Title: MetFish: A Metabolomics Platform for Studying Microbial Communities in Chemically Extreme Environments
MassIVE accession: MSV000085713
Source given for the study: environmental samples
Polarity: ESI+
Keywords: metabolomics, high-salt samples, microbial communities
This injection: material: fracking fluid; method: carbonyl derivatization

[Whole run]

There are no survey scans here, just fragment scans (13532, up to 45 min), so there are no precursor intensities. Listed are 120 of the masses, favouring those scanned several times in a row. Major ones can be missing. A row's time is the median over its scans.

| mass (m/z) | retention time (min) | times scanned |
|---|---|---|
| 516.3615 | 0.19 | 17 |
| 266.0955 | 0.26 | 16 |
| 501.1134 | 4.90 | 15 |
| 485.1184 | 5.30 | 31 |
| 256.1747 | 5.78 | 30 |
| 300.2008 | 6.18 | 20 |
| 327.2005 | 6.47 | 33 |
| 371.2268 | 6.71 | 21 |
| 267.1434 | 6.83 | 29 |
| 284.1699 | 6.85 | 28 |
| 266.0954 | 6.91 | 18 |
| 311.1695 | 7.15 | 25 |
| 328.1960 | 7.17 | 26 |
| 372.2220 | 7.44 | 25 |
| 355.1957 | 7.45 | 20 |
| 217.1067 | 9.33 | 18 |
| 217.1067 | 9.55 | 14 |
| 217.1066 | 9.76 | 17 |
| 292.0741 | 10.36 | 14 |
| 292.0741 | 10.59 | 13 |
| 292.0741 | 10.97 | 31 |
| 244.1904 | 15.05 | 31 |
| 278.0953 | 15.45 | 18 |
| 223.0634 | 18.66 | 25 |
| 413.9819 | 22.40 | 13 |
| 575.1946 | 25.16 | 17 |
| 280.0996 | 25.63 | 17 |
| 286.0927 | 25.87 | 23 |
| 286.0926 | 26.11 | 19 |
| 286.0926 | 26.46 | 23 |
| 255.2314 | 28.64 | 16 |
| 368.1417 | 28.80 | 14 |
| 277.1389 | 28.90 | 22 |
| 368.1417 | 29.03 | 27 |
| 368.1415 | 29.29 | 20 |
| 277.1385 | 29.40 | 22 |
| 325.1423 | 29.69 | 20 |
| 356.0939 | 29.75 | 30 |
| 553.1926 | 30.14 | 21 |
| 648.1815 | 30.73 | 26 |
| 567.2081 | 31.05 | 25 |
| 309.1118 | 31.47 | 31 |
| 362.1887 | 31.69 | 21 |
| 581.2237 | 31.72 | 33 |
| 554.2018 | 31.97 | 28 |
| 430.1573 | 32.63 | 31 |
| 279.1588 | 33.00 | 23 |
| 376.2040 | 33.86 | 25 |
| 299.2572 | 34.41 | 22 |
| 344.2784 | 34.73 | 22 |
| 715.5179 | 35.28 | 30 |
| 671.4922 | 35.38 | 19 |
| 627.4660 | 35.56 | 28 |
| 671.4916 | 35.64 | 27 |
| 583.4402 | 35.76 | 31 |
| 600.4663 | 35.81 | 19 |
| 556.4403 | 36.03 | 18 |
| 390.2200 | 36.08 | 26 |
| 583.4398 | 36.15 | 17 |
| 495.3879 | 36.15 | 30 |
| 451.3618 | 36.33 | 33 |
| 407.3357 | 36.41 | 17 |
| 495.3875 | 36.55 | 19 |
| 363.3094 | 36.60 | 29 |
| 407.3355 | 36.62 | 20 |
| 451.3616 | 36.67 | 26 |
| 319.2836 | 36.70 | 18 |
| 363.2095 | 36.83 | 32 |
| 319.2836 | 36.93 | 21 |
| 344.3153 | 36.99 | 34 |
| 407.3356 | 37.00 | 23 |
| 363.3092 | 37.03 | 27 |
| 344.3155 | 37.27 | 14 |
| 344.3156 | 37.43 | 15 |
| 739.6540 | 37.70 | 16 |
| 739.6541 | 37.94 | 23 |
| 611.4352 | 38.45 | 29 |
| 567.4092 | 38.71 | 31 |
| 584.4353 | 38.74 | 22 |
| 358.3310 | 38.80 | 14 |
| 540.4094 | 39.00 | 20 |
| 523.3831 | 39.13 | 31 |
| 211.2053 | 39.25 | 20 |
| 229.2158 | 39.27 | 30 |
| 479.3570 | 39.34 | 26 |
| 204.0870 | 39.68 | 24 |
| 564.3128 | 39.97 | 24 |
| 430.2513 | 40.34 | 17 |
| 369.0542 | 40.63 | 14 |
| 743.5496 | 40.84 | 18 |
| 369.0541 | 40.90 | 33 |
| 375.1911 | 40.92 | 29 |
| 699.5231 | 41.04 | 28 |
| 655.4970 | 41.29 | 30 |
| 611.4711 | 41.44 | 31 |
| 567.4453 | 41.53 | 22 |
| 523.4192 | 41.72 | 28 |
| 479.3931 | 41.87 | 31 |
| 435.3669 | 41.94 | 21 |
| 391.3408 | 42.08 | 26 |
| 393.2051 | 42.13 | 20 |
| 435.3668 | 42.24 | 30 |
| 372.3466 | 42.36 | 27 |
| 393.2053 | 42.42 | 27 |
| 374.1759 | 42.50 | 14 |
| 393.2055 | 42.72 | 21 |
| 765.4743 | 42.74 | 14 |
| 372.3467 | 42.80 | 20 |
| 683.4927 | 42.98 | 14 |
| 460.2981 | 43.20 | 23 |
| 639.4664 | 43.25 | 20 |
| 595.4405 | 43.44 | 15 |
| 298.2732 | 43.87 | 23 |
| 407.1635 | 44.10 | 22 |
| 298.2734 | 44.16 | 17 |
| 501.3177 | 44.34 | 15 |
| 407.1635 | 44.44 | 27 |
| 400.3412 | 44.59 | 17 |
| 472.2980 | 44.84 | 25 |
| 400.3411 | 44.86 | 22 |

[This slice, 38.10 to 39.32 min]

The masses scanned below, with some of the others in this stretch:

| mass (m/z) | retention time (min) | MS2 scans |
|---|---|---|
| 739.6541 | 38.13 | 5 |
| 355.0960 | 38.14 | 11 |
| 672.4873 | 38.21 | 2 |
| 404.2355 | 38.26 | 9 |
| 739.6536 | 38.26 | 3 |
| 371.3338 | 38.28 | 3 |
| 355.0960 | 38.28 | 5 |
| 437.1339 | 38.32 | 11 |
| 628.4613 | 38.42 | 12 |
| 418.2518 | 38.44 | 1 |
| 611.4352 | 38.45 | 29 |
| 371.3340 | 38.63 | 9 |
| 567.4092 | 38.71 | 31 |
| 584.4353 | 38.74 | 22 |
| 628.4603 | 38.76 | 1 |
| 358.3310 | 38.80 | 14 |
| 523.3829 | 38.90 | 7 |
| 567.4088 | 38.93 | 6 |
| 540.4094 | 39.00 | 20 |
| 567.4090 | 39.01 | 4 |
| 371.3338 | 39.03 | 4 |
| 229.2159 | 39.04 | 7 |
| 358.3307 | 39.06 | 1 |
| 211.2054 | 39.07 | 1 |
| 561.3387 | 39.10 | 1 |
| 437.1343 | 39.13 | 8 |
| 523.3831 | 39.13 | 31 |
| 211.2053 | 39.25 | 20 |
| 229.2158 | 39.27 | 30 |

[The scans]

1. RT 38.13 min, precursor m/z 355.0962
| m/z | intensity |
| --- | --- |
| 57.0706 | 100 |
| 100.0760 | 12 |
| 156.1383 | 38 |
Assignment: Low-mass fragments fit 100.0760 C5H10NO+, 57.0706 C4H9+. Candidate ion formulas, none certain: C17H21Cl2N2O2+ 0.37; C11H19N2O11+ 0.08.

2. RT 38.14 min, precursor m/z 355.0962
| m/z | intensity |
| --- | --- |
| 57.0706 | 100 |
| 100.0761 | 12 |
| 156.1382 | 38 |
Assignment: Low-mass fragments fit 100.0761 C5H10NO+, 57.0706 C4H9+.

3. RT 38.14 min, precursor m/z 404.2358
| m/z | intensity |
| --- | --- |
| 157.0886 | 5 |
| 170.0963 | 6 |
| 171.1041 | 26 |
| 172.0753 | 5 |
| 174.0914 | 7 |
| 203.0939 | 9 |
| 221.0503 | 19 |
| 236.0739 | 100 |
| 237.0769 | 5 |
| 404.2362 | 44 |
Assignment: Likely formula C22H33N3O2S ([M+H]+, ion C22H34N3O2S+). Confidence 0.81.
Peaks: 404.2362 C22H34N3O2S+ precursor; 236.0739 C12H14NO2S+; 221.0503 C11H11NO2S+•; 170.0963 C12H12N+
Chance of each structure for C22H33N3O2S [M+H]+: CCCCCCCCCC=NNS(=O)(=O)c1cccc2c(N(C)C)cccc12 (in silico): 0.16; other: 0.84

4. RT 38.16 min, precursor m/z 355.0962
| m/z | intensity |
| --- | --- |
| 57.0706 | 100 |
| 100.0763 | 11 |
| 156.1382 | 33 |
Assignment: Low-mass fragments fit 100.0763 C5H10NO+, 57.0706 C4H9+.

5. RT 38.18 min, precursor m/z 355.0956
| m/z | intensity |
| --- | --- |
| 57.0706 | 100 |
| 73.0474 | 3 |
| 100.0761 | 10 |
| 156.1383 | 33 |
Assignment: Low-mass fragments fit 100.0761 C5H10NO+, 57.0706 C4H9+. Candidate ion formulas, none certain: C15H19N2O6S+ 0.25.

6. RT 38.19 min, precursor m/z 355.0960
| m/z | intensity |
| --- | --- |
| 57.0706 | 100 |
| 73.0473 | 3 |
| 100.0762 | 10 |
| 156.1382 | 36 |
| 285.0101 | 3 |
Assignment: Low-mass fragments fit 100.0762 C5H10NO+, 57.0706 C4H9+. Candidate ion formulas, none certain: C17H21Cl2N2O2+ 0.16.

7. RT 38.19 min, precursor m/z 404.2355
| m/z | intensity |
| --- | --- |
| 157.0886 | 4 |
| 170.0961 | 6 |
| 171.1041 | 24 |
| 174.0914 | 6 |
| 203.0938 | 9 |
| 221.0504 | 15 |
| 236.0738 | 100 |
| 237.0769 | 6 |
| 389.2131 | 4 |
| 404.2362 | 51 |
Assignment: Likely formula C22H33N3O2S ([M+H]+, ion C22H34N3O2S+).

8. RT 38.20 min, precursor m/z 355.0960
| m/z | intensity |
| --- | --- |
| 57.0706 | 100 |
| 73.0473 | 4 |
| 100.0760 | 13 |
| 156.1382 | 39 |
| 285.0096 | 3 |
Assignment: Low-mass fragments fit 100.0760 C5H10NO+, 57.0706 C4H9+. Candidate ion formulas, none certain: C17H21Cl2N2O2+ 0.16.

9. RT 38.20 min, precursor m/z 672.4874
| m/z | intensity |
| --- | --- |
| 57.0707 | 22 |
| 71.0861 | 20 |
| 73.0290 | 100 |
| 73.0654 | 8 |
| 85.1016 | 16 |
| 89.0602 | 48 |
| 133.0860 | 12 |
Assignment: Likely formula C33H66O12 ([M+NH4]+, ion C33H70NO12+). Confidence 0.94.
Peaks: 133.0860 C6H13O3+; 89.0602 C4H9O2+; 85.1016 C6H13+; 73.0654 C4H9O+; 73.0290 C3H5O2+; 71.0861 C5H11+; 57.0707 C4H9+

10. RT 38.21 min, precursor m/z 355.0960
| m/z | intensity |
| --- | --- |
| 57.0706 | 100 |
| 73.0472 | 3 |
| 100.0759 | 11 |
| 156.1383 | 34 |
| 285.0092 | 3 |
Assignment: Low-mass fragments fit 100.0759 C5H10NO+, 57.0706 C4H9+. Candidate ion formulas, none certain: C17H21Cl2N2O2+ 0.16.

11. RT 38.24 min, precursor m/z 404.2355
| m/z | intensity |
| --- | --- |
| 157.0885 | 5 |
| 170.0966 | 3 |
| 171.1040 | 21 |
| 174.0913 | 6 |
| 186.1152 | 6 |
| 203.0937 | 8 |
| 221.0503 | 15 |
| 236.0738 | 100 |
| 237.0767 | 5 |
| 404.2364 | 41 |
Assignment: Likely formula C22H33N3O2S ([M+H]+, ion C22H34N3O2S+).

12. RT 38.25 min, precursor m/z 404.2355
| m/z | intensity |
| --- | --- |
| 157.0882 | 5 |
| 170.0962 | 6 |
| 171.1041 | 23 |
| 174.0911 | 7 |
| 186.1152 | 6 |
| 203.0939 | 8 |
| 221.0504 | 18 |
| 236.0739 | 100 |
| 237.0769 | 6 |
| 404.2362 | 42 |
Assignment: Likely formula C22H33N3O2S ([M+H]+, ion C22H34N3O2S+). Confidence 0.81.
Peaks: 404.2362 C22H34N3O2S+ precursor; 236.0739 C12H14NO2S+; 221.0504 C11H11NO2S+•; 170.0962 C12H12N+
Chance of each structure for C22H33N3O2S [M+H]+: CCCCCCCCCC=NNS(=O)(=O)c1cccc2c(N(C)C)cccc12 (in silico): 0.16; other: 0.84

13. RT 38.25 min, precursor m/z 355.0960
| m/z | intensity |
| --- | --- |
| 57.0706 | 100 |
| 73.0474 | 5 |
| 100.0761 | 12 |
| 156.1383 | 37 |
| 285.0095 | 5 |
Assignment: Low-mass fragments fit 100.0761 C5H10NO+, 57.0706 C4H9+. Candidate ion formulas, none certain: C17H21Cl2N2O2+ 0.15.

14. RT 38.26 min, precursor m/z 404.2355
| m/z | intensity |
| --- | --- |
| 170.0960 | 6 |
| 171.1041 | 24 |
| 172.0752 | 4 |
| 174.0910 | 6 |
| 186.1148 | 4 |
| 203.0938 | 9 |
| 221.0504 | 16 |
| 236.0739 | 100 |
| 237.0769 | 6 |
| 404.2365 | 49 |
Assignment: Likely formula C22H33N3O2S ([M+H]+, ion C22H34N3O2S+). Confidence 0.81.
Peaks: 404.2365 C22H34N3O2S+ precursor; 236.0739 C12H14NO2S+; 221.0504 C11H11NO2S+•
Chance of each structure for C22H33N3O2S [M+H]+: CCCCCCCCCC=NNS(=O)(=O)c1cccc2c(N(C)C)cccc12 (in silico): 0.16; other: 0.84

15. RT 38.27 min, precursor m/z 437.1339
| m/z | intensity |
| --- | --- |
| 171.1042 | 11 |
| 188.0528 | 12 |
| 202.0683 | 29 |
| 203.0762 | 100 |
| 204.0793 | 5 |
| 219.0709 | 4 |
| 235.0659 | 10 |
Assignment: Likely formula C24H24N2O2S2 ([M+H]+, ion C24H25N2O2S2+). Confidence 0.78.
Peaks: 203.0762 C12H13NS+•; 202.0683 C12H12NS+; 188.0528 C11H10NS+
Chance of each structure for C24H24N2O2S2 [M+H]+: CN(C)c1cccc2c(SS(=O)(=O)c3cccc4c(N(C)C)cccc34)cccc12 (in silico): 0.15; other: 0.85

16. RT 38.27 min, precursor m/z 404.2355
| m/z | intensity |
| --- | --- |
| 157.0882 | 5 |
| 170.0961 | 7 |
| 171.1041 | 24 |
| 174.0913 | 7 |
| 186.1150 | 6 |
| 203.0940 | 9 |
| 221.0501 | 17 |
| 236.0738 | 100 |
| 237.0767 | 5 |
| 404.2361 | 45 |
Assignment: Likely formula C22H33N3O2S ([M+H]+, ion C22H34N3O2S+).

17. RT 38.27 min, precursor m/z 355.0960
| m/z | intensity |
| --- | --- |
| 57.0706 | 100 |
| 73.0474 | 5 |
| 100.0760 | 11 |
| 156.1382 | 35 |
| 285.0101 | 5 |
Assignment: Low-mass fragments fit 100.0760 C5H10NO+, 57.0706 C4H9+.

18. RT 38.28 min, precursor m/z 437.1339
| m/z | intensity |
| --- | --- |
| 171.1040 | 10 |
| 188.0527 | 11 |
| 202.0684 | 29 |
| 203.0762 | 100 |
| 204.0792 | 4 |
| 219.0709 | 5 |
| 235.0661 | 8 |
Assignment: Likely formula C24H24N2O2S2 ([M+H]+, ion C24H25N2O2S2+). Confidence 0.78.
Peaks: 203.0762 C12H13NS+•; 202.0684 C12H12NS+; 188.0527 C11H10NS+
Chance of each structure for C24H24N2O2S2 [M+H]+: CN(C)c1cccc2c(SS(=O)(=O)c3cccc4c(N(C)C)cccc34)cccc12 (in silico): 0.15; other: 0.85

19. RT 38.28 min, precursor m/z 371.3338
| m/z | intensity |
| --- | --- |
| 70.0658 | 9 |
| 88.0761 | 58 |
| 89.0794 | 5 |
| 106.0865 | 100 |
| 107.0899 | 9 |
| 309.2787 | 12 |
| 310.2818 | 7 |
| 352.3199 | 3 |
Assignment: Probably FA 18:1 amide of diethanolamine, C22H43NO3, as [M+H]+. The selected precursor is its M+1 isotope peak. Confidence 0.84.

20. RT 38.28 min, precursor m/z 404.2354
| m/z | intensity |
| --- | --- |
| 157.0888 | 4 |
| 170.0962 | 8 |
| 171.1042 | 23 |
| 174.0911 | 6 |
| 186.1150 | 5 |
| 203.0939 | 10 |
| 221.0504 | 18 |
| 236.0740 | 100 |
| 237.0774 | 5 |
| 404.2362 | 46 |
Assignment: Likely formula C22H33N3O2S ([M+H]+, ion C22H34N3O2S+). Confidence 0.81.
Peaks: 404.2362 C22H34N3O2S+ precursor; 236.0740 C12H14NO2S+; 221.0504 C11H11NO2S+•; 203.0939 C12H13NO2+•; 170.0962 C12H12N+
Chance of each structure for C22H33N3O2S [M+H]+: CCCCCCCCCC=NNS(=O)(=O)c1cccc2c(N(C)C)cccc12 (in silico): 0.16; other: 0.84

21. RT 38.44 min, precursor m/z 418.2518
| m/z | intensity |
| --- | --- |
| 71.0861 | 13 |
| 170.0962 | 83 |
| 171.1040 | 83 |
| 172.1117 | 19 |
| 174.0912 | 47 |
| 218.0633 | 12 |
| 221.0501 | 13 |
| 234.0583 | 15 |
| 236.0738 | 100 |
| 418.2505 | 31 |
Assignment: Likely formula C23H35N3O2S ([M+H]+, ion C23H36N3O2S+). Confidence 0.90. Class: Naphthalenes.
Peaks: 418.2505 C23H36N3O2S+ precursor; 234.0583 C12H12NO2S+; 218.0633 C12H12NOS+; 170.0962 C12H12N+; 71.0861 C5H11+

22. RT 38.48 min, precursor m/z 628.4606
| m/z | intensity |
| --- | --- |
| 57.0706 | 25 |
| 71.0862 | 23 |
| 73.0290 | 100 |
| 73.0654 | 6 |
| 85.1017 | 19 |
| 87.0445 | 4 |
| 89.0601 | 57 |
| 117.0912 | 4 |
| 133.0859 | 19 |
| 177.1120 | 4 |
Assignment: Likely formula C31H62O11 ([M+NH4]+, ion C31H66NO11+). Confidence 0.98.
Peaks: 177.1120 C8H17O4+; 133.0859 C6H13O3+; 117.0912 C6H13O2+; 89.0601 C4H9O2+; 85.1017 C6H13+; 73.0654 C4H9O+; 73.0290 C3H5O2+; 71.0862 C5H11+; 57.0706 C4H9+

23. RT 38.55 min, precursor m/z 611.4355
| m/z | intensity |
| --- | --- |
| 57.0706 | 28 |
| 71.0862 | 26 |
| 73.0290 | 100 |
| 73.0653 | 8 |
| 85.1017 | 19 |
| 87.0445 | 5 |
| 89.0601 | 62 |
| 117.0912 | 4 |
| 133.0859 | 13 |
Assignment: Elutes with scan 22, and the two masses fit one molecule, C31H62O11, as [M+NH4]+ there and [M+H]+ here. That would make the ion C31H63O11+.
Peaks: 133.0859 C6H13O3+; 117.0912 C6H13O2+; 89.0601 C4H9O2+; 87.0445 C4H7O2+; 85.1017 C6H13+; 73.0653 C4H9O+; 73.0290 C3H5O2+; 71.0862 C5H11+; 57.0706 C4H9+

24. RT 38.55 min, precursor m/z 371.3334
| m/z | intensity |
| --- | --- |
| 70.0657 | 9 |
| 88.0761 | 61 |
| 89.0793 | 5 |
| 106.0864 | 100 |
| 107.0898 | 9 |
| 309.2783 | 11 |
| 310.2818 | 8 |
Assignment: Probably FA 18:1 amide of diethanolamine, C22H43NO3, as [M+H]+. The selected precursor is its M+1 isotope peak. Confidence 0.81.

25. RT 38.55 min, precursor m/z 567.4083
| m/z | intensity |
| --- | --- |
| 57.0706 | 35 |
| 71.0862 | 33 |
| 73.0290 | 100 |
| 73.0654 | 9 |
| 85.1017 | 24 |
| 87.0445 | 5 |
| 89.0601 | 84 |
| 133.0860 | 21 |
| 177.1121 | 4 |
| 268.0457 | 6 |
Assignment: The ion is C29H59O10+. Confidence 0.96.
Peaks: 177.1121 C8H17O4+; 133.0860 C6H13O3+; 89.0601 C4H9O2+; 87.0445 C4H7O2+; 85.1017 C6H13+; 73.0654 C4H9O+; 73.0290 C3H5O2+; 71.0862 C5H11+; 57.0706 C4H9+

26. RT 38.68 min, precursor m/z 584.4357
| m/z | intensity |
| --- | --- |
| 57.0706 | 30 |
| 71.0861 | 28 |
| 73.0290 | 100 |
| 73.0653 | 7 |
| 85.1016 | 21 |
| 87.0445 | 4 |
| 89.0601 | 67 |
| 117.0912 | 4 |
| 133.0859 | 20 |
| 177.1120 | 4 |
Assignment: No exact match. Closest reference: Polidocanol, CCCCCCCCCCCCOCCOCCOCCOCCOCCOCCOCCOCCOCCO ([M+NH4]+ 600.4681), shifted by -16.0313 (-CH4). 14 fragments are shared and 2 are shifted. Ion C29H62NO10+, neutral C29H58O10. The formula is firmer than the structure.
Peaks: 177.1120 C8H17O4+; 133.0859 C6H13O3+; 117.0912 C6H13O2+; 89.0601 C4H9O2+; 87.0445 C4H7O2+; 85.1016 C6H13+; 73.0653 C4H9O+; 73.0290 C3H5O2+; 71.0861 C5H11+; 57.0706 C4H9+

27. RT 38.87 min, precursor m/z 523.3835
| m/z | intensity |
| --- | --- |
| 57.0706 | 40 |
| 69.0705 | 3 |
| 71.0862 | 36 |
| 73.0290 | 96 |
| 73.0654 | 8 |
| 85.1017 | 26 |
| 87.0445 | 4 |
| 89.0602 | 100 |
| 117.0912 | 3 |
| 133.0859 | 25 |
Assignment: The ion is C27H55O9+. Confidence 0.96.
Peaks: 133.0859 C6H13O3+; 89.0602 C4H9O2+; 85.1017 C6H13+; 73.0654 C4H9O+; 73.0290 C3H5O2+; 71.0862 C5H11+; 57.0706 C4H9+

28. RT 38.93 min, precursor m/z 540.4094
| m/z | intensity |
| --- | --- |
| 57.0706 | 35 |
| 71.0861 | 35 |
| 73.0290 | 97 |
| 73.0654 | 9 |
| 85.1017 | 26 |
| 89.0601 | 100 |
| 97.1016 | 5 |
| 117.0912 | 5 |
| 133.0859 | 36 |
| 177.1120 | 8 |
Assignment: Likely formula C27H54O9 ([M+NH4]+, ion C27H58NO9+). Confidence 0.98. Class: Carboxylic acids and derivatives.
Peaks: 177.1120 C8H17O4+; 133.0859 C6H13O3+; 117.0912 C6H13O2+; 97.1016 C7H13+; 89.0601 C4H9O2+; 85.1017 C6H13+; 73.0654 C4H9O+; 73.0290 C3H5O2+; 71.0861 C5H11+; 57.0706 C4H9+
Chance of each structure for C27H54O9 [M+NH4]+: CCCCCCCCCCCCOCCOCCOCCOCCOCCOCCOCCOC=O (in silico): 0.18; other: 0.82

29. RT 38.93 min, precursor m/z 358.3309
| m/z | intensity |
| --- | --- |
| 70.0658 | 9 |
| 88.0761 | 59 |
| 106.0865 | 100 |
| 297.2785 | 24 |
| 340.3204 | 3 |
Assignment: Likely N,N-bis(2-hydroxyethyl)heptadecanamide, CCCCCCCCCCCCCCCCC(=O)N(CCO)CCO or a close isomer (C21H43NO3, [M+H]+). Confidence 0.75. Class: Fatty Acyls.
Peaks: 106.0865 C4H12NO2+; 88.0761 C4H10NO+; 70.0658 C4H8N+

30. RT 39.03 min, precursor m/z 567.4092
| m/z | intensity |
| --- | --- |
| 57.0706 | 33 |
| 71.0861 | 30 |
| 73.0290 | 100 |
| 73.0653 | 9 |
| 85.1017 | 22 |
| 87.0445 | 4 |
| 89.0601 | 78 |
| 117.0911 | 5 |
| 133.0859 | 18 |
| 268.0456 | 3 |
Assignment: The ion is C29H59O10+. Confidence 0.96.
Peaks: 133.0859 C6H13O3+; 117.0911 C6H13O2+; 89.0601 C4H9O2+; 87.0445 C4H7O2+; 85.1017 C6H13+; 73.0653 C4H9O+; 73.0290 C3H5O2+; 71.0861 C5H11+; 57.0706 C4H9+

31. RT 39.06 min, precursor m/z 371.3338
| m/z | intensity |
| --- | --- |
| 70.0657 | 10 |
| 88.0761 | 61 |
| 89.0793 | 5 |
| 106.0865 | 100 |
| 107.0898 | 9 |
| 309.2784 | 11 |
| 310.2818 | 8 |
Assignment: Probably FA 18:1 amide of diethanolamine, C22H43NO3, as [M+H]+. The selected precursor is its M+1 isotope peak. Confidence 0.85.

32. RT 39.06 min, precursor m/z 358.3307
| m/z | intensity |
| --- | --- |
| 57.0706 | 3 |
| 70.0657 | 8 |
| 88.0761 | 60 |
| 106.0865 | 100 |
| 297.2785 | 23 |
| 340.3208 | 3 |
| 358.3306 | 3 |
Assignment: Likely N,N-bis(2-hydroxyethyl)heptadecanamide, CCCCCCCCCCCCCCCCC(=O)N(CCO)CCO or a close isomer (C21H43NO3, [M+H]+). Confidence 0.75. Class: Fatty Acyls.
Peaks: 358.3306 C21H44NO3+ precursor; 106.0865 C4H12NO2+; 88.0761 C4H10NO+; 70.0657 C4H8N+

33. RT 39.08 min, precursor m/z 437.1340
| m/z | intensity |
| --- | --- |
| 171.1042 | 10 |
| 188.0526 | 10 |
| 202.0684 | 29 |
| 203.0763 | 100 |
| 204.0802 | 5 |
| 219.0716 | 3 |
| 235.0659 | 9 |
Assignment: Likely formula C24H24N2O2S2 ([M+H]+, ion C24H25N2O2S2+). Confidence 0.78.
Peaks: 203.0763 C12H13NS+•; 202.0684 C12H12NS+; 188.0526 C11H10NS+
Chance of each structure for C24H24N2O2S2 [M+H]+: CN(C)c1cccc2c(SS(=O)(=O)c3cccc4c(N(C)C)cccc34)cccc12 (in silico): 0.15; other: 0.85

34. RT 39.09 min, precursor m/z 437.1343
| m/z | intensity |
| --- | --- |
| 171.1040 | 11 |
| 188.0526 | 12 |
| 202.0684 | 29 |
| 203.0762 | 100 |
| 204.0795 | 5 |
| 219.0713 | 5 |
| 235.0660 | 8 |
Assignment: Likely formula C24H24N2O2S2 ([M+H]+, ion C24H25N2O2S2+). Confidence 0.78.
Peaks: 203.0762 C12H13NS+•; 202.0684 C12H12NS+; 188.0526 C11H10NS+
Chance of each structure for C24H24N2O2S2 [M+H]+: CN(C)c1cccc2c(SS(=O)(=O)c3cccc4c(N(C)C)cccc34)cccc12 (in silico): 0.15; other: 0.85

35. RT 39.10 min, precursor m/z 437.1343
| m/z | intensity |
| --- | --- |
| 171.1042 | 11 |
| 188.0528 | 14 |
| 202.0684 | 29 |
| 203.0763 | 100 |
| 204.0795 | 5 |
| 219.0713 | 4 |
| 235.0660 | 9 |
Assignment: Likely formula C24H24N2O2S2 ([M+H]+, ion C24H25N2O2S2+). Confidence 0.78.
Peaks: 203.0763 C12H13NS+•; 202.0684 C12H12NS+; 188.0528 C11H10NS+
Chance of each structure for C24H24N2O2S2 [M+H]+: CN(C)c1cccc2c(SS(=O)(=O)c3cccc4c(N(C)C)cccc34)cccc12 (in silico): 0.15; other: 0.85

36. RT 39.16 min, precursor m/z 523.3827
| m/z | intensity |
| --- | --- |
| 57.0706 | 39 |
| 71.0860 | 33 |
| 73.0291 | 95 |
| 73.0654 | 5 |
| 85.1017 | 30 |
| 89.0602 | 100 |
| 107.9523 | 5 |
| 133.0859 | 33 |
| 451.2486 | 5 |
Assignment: Likely formula C27H54O9 ([M+H]+, ion C27H55O9+). Confidence 0.86.
Peaks: 133.0859 C6H13O3+; 89.0602 C4H9O2+; 85.1017 C6H13+; 73.0654 C4H9O+; 73.0291 C3H5O2+; 71.0860 C5H11+; 57.0706 C4H9+
Chance of each structure: CCCCCCCCCCCCOCCOCCOCCOCCOCCOCCOCCC(=O)O as [M+H]+: 0.07; CCCCCCCCCCOCCOCCOCCOCCOCCOCCOCCC(=O)OCC as [M+H]+: 0.05; CCCCCCCCCOCCOCCOCCOCCOCCOCCOCCOCCOCCO as [M+H-H2O]+: 0.04; other: 0.84

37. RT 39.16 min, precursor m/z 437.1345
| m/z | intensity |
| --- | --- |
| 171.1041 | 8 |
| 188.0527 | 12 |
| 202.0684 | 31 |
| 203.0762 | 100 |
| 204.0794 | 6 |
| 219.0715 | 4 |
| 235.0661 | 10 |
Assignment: Likely formula C24H24N2O2S2 ([M+H]+, ion C24H25N2O2S2+). Confidence 0.78.
Peaks: 235.0661 C12H13NO2S+•; 203.0762 C12H13NS+•; 202.0684 C12H12NS+; 188.0527 C11H10NS+
Chance of each structure for C24H24N2O2S2 [M+H]+: CN(C)c1cccc2c(SS(=O)(=O)c3cccc4c(N(C)C)cccc34)cccc12 (in silico): 0.15; other: 0.85

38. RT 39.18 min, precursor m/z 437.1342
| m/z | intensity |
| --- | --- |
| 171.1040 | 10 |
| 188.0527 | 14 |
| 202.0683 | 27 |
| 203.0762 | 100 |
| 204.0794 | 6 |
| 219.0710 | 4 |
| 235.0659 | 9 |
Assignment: Likely formula C24H24N2O2S2 ([M+H]+, ion C24H25N2O2S2+). Confidence 0.78.
Peaks: 203.0762 C12H13NS+•; 202.0683 C12H12NS+; 188.0527 C11H10NS+
Chance of each structure for C24H24N2O2S2 [M+H]+: CN(C)c1cccc2c(SS(=O)(=O)c3cccc4c(N(C)C)cccc34)cccc12 (in silico): 0.15; other: 0.85

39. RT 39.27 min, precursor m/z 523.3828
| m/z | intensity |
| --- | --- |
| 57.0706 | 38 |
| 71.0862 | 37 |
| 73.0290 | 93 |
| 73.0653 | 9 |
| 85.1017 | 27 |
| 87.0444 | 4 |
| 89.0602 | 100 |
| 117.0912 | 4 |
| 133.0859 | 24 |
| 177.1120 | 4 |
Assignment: The ion is C27H55O9+. Confidence 0.96.
Peaks: 133.0859 C6H13O3+; 89.0602 C4H9O2+; 87.0444 C4H7O2+; 85.1017 C6H13+; 73.0653 C4H9O+; 73.0290 C3H5O2+; 71.0862 C5H11+; 57.0706 C4H9+

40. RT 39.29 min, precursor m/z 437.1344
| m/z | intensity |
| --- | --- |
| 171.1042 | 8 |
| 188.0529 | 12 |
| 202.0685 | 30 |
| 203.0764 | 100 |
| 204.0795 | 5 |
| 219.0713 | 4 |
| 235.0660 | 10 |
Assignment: Likely formula C24H24N2O2S2 ([M+H]+, ion C24H25N2O2S2+). Confidence 0.78.
Peaks: 203.0764 C12H13NS+•; 202.0685 C12H12NS+; 188.0529 C11H10NS+
Chance of each structure for C24H24N2O2S2 [M+H]+: CN(C)c1cccc2c(SS(=O)(=O)c3cccc4c(N(C)C)cccc34)cccc12 (in silico): 0.15; other: 0.85

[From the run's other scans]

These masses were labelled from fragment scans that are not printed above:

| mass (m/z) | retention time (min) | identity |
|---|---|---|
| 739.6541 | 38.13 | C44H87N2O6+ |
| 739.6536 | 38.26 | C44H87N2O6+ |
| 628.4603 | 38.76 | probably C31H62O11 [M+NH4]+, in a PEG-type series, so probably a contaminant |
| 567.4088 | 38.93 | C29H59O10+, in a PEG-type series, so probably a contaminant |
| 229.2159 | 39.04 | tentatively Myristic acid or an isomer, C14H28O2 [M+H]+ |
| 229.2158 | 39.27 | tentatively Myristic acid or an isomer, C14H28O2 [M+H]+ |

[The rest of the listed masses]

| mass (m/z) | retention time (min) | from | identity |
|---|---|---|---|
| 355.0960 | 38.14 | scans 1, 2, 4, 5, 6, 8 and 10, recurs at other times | unlabelled (perhaps background, or a peak's tail) |
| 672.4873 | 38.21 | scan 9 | probably C33H66O12 [M+NH4]+, in a PEG-type series, so probably a contaminant |
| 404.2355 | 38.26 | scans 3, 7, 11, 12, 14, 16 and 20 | probably C22H33N3O2S [M+H]+ |
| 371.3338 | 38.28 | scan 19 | perhaps an isotope peak of C22H44NO3+ |
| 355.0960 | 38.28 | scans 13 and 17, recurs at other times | unlabelled (perhaps background, or a peak's tail) |
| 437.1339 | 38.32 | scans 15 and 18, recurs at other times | probably C24H24N2O2S2 [M+H]+ (perhaps background, or a peak's tail) |
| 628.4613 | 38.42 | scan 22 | probably C31H62O11 [M+NH4]+, in a PEG-type series, so probably a contaminant |
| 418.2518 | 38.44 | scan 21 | probably C23H35N3O2S [M+H]+ |
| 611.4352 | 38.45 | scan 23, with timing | probably [M+H]+ of the molecule that gives 628.4613 (C31H62O11), in a PEG-type series, so probably a contaminant |
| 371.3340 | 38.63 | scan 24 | perhaps an isotope peak of C22H44NO3+ |
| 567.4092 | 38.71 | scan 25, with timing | probably [M+H]+ of the molecule that gives 584.4353 (C29H58O10), in a PEG-type series, so probably a contaminant |
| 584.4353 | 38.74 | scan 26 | probably C29H58O10 [M+NH4]+, in a PEG-type series, so probably a contaminant |
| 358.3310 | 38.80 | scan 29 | likely N,N-bis(2-hydroxyethyl)heptadecanamide or an isomer, C21H43NO3 [M+H]+ |
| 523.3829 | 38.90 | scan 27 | C27H55O9+, in a PEG-type series, so probably a contaminant |
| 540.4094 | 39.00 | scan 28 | probably C27H54O9 [M+NH4]+, in a PEG-type series, so probably a contaminant |
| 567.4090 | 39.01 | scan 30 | C29H59O10+, in a PEG-type series, so probably a contaminant |
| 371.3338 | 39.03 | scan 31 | perhaps an isotope peak of C22H44NO3+ |
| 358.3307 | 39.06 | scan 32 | likely N,N-bis(2-hydroxyethyl)heptadecanamide or an isomer, C21H43NO3 [M+H]+ |
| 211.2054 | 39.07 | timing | probably [M+H-H2O]+ of the molecule that gives 229.2159 (tentatively Myristic acid or an isomer) |
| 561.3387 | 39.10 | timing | probably [M+K]+ of the molecule that gives 523.3831 (C27H54O9), in a PEG-type series, so probably a contaminant |
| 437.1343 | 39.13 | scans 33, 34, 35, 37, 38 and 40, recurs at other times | probably C24H24N2O2S2 [M+H]+ (perhaps background, or a peak's tail) |
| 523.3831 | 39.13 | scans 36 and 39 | probably C27H54O9 [M+H]+, in a PEG-type series, so probably a contaminant |
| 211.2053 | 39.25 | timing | probably [M+H-H2O]+ of the molecule that gives 229.2158 (tentatively Myristic acid or an isomer) |

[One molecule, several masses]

- At 38.42 min, 2 masses probably come from one molecule, C31H62O11, in a PEG-type series, so probably a contaminant: 628.4613 [M+NH4]+ and 611.4352 [M+H]+.
- At 38.74 min, 2 masses probably come from one molecule, C29H58O10, in a PEG-type series, so probably a contaminant: 584.4353 [M+NH4]+ and 567.4092 [M+H]+.
- At 39.04 min, 2 masses probably come from one molecule, tentatively Myristic acid or an isomer (C14H28O2): 229.2159 [M+H]+ and 211.2054 [M+H-H2O]+.
- At 39.13 min, 2 masses probably come from one molecule, C27H54O9, in a PEG-type series, so probably a contaminant: 523.3831 [M+H]+ and 561.3387 [M+K]+.
- At 39.27 min, 2 masses probably come from one molecule, tentatively Myristic acid or an isomer (C14H28O2): 229.2158 [M+H]+ and 211.2053 [M+H-H2O]+.